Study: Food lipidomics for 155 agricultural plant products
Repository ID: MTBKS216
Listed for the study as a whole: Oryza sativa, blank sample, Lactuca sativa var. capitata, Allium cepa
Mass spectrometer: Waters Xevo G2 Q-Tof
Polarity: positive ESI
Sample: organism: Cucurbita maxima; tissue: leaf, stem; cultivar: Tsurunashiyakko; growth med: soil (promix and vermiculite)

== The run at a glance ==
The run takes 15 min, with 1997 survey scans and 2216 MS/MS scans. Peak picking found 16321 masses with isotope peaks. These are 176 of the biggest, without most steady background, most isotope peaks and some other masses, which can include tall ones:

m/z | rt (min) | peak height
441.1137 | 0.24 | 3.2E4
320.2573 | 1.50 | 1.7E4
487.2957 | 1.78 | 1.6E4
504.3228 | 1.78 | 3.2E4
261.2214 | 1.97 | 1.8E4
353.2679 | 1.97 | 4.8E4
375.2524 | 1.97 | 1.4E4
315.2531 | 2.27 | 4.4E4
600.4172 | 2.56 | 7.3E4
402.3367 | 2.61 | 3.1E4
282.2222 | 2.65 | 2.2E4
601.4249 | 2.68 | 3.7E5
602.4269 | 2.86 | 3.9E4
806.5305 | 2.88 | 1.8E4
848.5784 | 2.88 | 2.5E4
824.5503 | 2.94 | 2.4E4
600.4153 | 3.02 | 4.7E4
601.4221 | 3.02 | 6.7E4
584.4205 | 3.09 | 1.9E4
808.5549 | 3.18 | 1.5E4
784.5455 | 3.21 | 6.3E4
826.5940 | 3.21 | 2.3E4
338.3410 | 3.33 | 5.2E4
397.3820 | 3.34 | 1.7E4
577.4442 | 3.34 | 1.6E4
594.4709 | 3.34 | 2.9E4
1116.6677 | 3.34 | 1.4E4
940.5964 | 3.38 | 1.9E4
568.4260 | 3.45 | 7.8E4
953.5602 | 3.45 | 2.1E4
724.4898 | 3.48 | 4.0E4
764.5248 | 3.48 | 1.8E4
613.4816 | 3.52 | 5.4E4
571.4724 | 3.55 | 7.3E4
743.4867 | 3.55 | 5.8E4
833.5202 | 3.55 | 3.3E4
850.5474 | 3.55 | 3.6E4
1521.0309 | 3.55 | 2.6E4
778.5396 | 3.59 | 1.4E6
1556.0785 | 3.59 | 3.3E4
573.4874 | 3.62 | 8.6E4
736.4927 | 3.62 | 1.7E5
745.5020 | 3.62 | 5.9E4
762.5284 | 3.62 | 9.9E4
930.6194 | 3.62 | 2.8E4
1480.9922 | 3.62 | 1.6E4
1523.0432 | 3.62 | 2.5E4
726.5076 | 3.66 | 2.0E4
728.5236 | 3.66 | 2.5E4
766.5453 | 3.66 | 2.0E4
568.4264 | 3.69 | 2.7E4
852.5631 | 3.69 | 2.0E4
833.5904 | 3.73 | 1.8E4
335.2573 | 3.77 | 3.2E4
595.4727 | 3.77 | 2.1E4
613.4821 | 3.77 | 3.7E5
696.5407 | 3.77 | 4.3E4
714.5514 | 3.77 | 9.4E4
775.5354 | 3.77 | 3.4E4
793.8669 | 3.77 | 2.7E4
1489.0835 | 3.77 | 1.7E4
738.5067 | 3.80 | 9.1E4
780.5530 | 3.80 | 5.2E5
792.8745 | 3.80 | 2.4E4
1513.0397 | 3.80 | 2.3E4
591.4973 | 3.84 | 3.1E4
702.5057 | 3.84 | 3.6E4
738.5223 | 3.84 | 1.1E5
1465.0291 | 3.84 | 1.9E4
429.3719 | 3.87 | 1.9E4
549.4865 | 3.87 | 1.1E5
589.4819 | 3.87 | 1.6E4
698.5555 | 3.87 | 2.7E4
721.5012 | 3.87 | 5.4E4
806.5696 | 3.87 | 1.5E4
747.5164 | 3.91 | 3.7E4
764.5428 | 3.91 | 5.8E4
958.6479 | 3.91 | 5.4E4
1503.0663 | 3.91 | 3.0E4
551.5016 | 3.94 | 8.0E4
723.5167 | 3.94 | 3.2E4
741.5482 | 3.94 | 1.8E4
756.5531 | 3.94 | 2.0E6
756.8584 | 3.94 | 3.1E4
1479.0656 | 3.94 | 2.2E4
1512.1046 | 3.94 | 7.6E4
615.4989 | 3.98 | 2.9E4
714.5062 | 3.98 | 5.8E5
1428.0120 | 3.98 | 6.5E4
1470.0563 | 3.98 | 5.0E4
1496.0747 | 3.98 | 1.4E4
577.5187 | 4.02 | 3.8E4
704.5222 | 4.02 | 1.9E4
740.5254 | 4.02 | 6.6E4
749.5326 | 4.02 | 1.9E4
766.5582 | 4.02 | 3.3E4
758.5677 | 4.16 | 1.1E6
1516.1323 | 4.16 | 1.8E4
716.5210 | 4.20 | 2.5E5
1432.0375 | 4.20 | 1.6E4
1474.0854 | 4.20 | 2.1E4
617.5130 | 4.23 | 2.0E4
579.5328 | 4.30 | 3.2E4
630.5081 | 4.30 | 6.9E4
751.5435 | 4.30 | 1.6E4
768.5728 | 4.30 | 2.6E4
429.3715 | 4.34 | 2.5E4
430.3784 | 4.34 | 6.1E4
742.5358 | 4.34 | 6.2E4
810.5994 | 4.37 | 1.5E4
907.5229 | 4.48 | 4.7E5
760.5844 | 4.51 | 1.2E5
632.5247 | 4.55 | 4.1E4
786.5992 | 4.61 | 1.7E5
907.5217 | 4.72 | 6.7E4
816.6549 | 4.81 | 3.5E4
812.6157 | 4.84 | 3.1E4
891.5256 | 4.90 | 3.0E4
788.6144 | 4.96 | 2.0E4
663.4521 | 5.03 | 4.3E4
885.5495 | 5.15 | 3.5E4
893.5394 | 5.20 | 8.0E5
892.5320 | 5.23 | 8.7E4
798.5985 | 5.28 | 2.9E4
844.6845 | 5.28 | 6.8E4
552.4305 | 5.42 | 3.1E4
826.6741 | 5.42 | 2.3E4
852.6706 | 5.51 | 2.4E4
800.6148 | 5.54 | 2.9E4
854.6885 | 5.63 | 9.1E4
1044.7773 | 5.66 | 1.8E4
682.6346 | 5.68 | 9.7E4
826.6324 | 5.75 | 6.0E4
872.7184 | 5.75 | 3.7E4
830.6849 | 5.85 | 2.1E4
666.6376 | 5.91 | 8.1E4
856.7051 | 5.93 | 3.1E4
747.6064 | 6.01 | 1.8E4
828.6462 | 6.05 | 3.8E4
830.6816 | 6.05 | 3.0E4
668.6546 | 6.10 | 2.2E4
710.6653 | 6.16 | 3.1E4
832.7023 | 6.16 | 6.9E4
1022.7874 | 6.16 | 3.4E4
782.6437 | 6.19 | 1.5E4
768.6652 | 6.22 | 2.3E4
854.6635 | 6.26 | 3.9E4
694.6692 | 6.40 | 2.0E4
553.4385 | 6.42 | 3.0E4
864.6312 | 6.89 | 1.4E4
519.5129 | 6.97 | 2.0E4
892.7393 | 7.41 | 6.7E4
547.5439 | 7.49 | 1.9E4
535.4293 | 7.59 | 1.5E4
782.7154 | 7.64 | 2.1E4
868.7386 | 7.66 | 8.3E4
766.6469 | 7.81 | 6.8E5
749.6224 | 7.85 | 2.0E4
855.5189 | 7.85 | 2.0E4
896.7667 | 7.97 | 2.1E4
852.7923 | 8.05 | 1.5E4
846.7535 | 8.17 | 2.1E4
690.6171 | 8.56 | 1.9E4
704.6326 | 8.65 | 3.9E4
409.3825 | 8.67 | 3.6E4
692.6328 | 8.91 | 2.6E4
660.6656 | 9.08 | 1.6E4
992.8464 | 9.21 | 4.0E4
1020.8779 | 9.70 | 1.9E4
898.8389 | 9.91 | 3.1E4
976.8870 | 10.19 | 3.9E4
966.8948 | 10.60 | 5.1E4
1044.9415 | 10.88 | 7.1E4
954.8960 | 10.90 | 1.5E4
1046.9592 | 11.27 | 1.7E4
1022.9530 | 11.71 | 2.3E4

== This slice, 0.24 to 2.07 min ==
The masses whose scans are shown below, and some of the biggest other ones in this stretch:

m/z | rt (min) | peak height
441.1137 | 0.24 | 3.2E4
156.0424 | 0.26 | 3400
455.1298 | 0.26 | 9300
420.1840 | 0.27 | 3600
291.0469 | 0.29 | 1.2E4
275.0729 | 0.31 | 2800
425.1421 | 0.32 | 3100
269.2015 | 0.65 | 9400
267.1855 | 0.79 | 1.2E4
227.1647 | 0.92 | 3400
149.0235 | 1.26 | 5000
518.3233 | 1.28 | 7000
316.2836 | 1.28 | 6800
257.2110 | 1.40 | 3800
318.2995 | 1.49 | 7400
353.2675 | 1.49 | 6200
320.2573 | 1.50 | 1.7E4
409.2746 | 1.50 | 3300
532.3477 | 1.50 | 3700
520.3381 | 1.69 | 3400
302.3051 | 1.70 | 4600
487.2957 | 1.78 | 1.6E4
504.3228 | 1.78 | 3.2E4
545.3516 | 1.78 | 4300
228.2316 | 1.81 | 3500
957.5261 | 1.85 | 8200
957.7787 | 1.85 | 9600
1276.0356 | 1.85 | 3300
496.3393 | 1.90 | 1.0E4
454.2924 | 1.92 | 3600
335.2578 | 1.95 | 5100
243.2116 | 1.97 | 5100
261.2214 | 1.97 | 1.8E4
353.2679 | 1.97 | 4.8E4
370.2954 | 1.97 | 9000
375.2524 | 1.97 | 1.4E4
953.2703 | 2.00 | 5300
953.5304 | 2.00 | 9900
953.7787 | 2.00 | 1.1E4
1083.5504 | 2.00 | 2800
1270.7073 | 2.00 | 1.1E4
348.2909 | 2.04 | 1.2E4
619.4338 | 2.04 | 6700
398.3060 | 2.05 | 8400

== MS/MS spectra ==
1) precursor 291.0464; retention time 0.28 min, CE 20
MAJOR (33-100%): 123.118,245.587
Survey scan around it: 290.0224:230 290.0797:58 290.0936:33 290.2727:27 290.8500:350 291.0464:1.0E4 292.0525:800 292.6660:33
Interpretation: Ion formula probably C12H12NaO7+. This ion alone may not settle the call. Much of the strong signal is not assigned to this ion.

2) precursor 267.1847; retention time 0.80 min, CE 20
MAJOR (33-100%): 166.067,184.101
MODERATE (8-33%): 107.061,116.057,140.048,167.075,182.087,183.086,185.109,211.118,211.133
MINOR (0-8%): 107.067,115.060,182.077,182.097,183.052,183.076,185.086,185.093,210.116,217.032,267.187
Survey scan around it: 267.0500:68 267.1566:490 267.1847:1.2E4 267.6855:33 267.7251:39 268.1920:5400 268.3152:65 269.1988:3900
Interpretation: Ion C18H23N2+, likely [M+H]+ of C18H22N2; structure open. A better scan would help confirm this.
Peaks:
m/z 267.187 precursor
m/z 185.109 C12H13N2+ loss of C6H10
m/z 182.097 C13H12N+ loss of C5H11N
m/z 166.067 C12H8N+
m/z 140.048 C10H6N+
m/z 107.061 C6H7N2+

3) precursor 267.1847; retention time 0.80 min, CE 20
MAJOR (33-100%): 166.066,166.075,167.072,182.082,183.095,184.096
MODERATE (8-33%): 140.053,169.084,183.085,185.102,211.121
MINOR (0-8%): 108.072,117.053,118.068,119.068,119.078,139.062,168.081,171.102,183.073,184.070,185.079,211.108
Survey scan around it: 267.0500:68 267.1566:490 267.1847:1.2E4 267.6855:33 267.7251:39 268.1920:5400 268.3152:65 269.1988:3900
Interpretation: Ion formula C18H23N2+; adduct and structure open. A better scan would help confirm this. Much of the strong signal is not assigned to this ion.

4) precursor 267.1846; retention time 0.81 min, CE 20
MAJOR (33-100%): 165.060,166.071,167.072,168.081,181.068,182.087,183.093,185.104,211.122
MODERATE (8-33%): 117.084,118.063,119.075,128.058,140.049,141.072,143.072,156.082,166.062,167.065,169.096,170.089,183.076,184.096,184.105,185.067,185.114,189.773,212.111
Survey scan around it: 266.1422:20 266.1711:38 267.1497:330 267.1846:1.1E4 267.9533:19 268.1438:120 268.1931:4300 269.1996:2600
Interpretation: Ion C18H23N2+, likely [M+H]+ of C18H22N2; structure open. Much of the strong signal is not assigned to this ion.

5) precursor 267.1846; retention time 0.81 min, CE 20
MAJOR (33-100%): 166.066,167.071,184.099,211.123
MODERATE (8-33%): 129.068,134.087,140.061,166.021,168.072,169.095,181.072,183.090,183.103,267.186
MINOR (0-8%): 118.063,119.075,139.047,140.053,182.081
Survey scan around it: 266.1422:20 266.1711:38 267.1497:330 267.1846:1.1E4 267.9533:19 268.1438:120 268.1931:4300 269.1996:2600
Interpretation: Ion C18H23N2+, likely [M+H]+ of C18H22N2; structure open. A better scan would help confirm this.
Peaks:
m/z 267.186 precursor
m/z 211.123 C14H15N2+ loss of C4H8
m/z 183.090 C12H11N2+ loss of C6H12
m/z 166.066 C12H8N+

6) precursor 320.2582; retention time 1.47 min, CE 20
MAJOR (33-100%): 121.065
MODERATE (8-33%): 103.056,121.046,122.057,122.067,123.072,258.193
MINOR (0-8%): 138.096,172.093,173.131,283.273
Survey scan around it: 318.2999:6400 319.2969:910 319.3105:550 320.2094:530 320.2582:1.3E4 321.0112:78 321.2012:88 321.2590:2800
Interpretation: Ion formula C20H34NO2+; adduct and structure open.
Peaks:
m/z 173.131 C13H17+
m/z 121.065 C8H9O+
m/z 103.056 C8H7+

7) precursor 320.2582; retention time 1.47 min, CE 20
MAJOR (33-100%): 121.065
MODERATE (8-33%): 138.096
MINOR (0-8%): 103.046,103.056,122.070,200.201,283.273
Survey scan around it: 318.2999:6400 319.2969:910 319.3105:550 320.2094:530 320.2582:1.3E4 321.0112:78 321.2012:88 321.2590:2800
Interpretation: Ion formula C20H34NO2+; adduct and structure open. A better scan would help confirm this.
Peaks:
m/z 200.201 C12H26NO+
m/z 121.065 C8H9O+

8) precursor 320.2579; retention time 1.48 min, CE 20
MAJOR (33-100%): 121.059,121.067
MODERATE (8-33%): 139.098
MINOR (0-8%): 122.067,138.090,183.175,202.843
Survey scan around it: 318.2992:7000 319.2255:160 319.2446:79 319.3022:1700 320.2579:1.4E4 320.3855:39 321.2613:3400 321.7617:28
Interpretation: Ion formula C20H34NO2+; adduct and structure open. Much of the strong signal is not assigned to this ion.

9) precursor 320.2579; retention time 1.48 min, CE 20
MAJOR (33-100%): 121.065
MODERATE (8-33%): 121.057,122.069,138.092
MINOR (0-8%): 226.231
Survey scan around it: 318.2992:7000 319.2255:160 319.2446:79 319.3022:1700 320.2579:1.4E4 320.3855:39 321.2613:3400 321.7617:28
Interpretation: Ion formula C20H34NO2+; adduct and structure open.
Peaks:
m/z 138.092 C8H12NO+
m/z 121.065 C8H9O+

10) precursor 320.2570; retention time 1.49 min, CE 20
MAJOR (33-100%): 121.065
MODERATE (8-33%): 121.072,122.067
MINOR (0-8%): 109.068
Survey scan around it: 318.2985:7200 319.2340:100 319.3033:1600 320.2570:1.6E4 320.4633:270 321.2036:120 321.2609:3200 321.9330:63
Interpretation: Ion formula C20H34NO2+; adduct and structure open. A better scan would help confirm this.
Peaks:
m/z 121.065 C8H9O+

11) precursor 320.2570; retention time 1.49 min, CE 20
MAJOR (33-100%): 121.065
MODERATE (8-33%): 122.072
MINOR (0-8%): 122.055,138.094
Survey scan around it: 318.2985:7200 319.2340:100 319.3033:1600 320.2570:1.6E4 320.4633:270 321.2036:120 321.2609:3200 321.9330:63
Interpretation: Ion formula C20H34NO2+; adduct and structure open.
Peaks:
m/z 121.065 C8H9O+

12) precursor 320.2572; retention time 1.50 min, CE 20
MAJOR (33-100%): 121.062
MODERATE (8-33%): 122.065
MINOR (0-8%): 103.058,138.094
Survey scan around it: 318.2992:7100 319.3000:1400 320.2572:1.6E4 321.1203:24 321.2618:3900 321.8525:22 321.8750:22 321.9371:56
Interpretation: Ion formula C20H34NO2+; adduct and structure open. A better scan would help confirm this. Much of the strong signal is not assigned to this ion.

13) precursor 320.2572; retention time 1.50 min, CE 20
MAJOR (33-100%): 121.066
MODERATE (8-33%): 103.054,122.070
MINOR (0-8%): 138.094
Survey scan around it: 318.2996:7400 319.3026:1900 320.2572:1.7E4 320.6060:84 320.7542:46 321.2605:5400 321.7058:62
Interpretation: Ion formula C20H34NO2+; adduct and structure open. Class: Phenols.
Peaks:
m/z 121.066 C8H9O+
m/z 103.054 C8H7+

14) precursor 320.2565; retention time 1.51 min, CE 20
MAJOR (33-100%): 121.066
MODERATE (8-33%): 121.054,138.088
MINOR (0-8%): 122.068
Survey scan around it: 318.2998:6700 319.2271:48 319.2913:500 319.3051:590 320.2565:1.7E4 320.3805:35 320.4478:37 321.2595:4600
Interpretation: Likely N-[2-(4-hydroxyphenyl)ethyl]dodecanamide, CCCCCCCCCCCC(=O)NCCc1ccc(O)cc1 or a close isomer (C20H33NO2, [M+H]+).
Peaks:
m/z 121.066 C8H9O+
Structure candidates for C20H33NO2 [M+H]+, most likely first:
N-[2-(4-hydroxyphenyl)ethyl]dodecanamide, CCCCCCCCCCCC(=O)NCCc1ccc(O)cc1, p=34%
other, p=66%

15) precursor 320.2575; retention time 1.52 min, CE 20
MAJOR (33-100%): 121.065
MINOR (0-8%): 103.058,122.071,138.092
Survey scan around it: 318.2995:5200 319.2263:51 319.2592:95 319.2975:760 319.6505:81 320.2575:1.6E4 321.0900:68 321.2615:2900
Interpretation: Ion formula C20H34NO2+; adduct and structure open.
Peaks:
m/z 138.092 C8H12NO+
m/z 121.065 C8H9O+

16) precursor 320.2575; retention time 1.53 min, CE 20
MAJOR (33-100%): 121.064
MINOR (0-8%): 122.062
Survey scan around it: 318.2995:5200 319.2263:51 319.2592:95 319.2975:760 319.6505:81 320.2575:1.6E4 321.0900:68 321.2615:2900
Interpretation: Ion formula C20H34NO2+; adduct and structure open.
Peaks:
m/z 121.064 C8H9O+

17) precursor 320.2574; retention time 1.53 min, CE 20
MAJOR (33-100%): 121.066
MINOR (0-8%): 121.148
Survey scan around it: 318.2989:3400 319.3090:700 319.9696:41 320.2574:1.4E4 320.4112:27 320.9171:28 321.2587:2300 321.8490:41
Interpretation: Ion formula C20H34NO2+; adduct and structure open.
Peaks:
m/z 121.066 C8H9O+

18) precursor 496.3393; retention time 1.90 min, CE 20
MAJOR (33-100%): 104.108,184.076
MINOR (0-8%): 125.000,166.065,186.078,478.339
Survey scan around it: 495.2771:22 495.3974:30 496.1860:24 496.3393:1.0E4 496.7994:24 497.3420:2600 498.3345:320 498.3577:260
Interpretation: LPC 16:0, C24H51NO7P, [M]+ (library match).
Peaks:
m/z 184.076 C12H10NO+
m/z 125.000 C2H6O4P+
m/z 104.108 C5H14NO+

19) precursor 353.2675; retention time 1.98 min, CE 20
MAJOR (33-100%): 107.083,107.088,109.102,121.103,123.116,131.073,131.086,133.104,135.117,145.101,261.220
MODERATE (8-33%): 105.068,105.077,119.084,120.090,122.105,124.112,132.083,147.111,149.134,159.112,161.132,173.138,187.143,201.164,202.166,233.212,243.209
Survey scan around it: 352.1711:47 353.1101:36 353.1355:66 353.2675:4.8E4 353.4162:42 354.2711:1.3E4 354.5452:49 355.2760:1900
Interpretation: Ion formula C21H37O4+; adduct and structure open.
Peaks:
m/z 261.220 C18H29O+ loss of C3H8O3
m/z 243.209 C18H27+
m/z 233.212 C13H29O3+
m/z 161.132 C12H17+
m/z 149.134 C11H17+
m/z 145.101 C11H13+
m/z 135.117 C10H15+
m/z 131.086 C10H11+
m/z 123.116 C9H15+
m/z 119.084 C9H11+
m/z 109.102 C8H13+

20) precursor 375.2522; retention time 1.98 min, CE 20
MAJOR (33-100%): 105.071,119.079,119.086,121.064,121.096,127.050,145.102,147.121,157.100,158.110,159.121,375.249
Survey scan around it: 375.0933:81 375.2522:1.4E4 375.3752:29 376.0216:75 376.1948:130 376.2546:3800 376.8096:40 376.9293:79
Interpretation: Appears at about the same time as scan 19, and together they fit one molecule, C21H36O4, as [M+H]+ there and [M+Na]+ here. That would make the ion C21H36NaO4+.
Peaks:
m/z 375.249 precursor
m/z 145.102 C11H13+
m/z 119.086 C9H11+
m/z 105.071 C8H9+

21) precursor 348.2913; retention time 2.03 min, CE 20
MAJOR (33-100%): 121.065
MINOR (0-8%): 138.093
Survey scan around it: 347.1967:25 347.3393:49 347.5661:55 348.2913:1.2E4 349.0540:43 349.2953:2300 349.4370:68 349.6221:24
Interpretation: Ion formula C22H38NO2+; adduct and structure open.
Peaks:
m/z 138.093 C8H12NO+
m/z 121.065 C8H9O+

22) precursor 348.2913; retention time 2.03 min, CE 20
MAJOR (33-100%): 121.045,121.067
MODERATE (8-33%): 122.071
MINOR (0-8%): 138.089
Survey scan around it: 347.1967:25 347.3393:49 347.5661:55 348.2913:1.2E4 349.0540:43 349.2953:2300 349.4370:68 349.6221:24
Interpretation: Ion formula probably C22H38NO2+. Much of the strong signal is not assigned to this ion.

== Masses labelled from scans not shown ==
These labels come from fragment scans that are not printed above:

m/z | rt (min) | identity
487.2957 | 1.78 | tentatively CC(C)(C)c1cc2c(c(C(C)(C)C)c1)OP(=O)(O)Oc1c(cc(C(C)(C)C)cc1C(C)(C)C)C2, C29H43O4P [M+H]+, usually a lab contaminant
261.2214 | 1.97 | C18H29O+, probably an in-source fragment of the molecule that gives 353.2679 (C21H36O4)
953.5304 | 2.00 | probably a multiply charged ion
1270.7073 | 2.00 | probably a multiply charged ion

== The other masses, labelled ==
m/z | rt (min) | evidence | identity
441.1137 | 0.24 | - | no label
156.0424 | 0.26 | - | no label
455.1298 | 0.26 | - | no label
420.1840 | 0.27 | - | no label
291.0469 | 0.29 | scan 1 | tentatively C12H12NaO7+ (the spectrum may be mixed)
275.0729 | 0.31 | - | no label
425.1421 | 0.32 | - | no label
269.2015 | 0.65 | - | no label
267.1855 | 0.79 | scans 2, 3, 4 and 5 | probably C18H22N2 [M+H]+
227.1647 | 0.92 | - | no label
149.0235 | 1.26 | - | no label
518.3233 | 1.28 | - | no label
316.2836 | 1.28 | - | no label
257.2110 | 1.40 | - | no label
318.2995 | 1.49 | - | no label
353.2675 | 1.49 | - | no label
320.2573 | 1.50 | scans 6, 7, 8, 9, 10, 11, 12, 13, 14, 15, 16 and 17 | likely N-[2-(4-hydroxyphenyl)ethyl]dodecanamide or an isomer, C20H33NO2 [M+H]+
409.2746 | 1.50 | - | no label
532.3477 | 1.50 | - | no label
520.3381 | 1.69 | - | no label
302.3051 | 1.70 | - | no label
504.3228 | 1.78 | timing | probably [M+NH4]+ of the molecule that gives 487.2957 (C29H43O4P), usually a lab contaminant
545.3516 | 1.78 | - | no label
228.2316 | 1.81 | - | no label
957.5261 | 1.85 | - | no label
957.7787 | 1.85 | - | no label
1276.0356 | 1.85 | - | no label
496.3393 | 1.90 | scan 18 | putatively LPC 16:0, C24H51NO7P [M]+
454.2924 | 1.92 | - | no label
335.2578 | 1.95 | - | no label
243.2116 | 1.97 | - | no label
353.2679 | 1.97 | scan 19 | C21H37O4+, which with 375.2524, 370.2954 and 261.2214 fits [M+H]+ of C21H36O4
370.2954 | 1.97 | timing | probably [M+NH4]+ of the molecule that gives 353.2679 (C21H36O4)
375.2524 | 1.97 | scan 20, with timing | probably [M+Na]+ of the molecule that gives 353.2679 (C21H36O4)
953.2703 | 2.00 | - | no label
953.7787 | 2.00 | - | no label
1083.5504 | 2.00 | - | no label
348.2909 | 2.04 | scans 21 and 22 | C22H38NO2+
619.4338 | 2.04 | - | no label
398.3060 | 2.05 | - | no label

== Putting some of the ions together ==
- At 1.78 min, 2 masses probably come from one molecule, tentatively CC(C)(C)c1cc2c(c(C(C)(C)C)c1)OP(=O)(O)Oc1c(cc(C(C)(C)C)cc1C(C)(C)C)C2 (C29H43O4P), usually a lab contaminant: 487.2957 [M+H]+ and 504.3228 [M+NH4]+.
- At 1.97 min, 4 masses probably come from one molecule, C21H36O4: 353.2679 [M+H]+, 375.2524 [M+Na]+, 370.2954 [M+NH4]+ and 261.2214 fragment.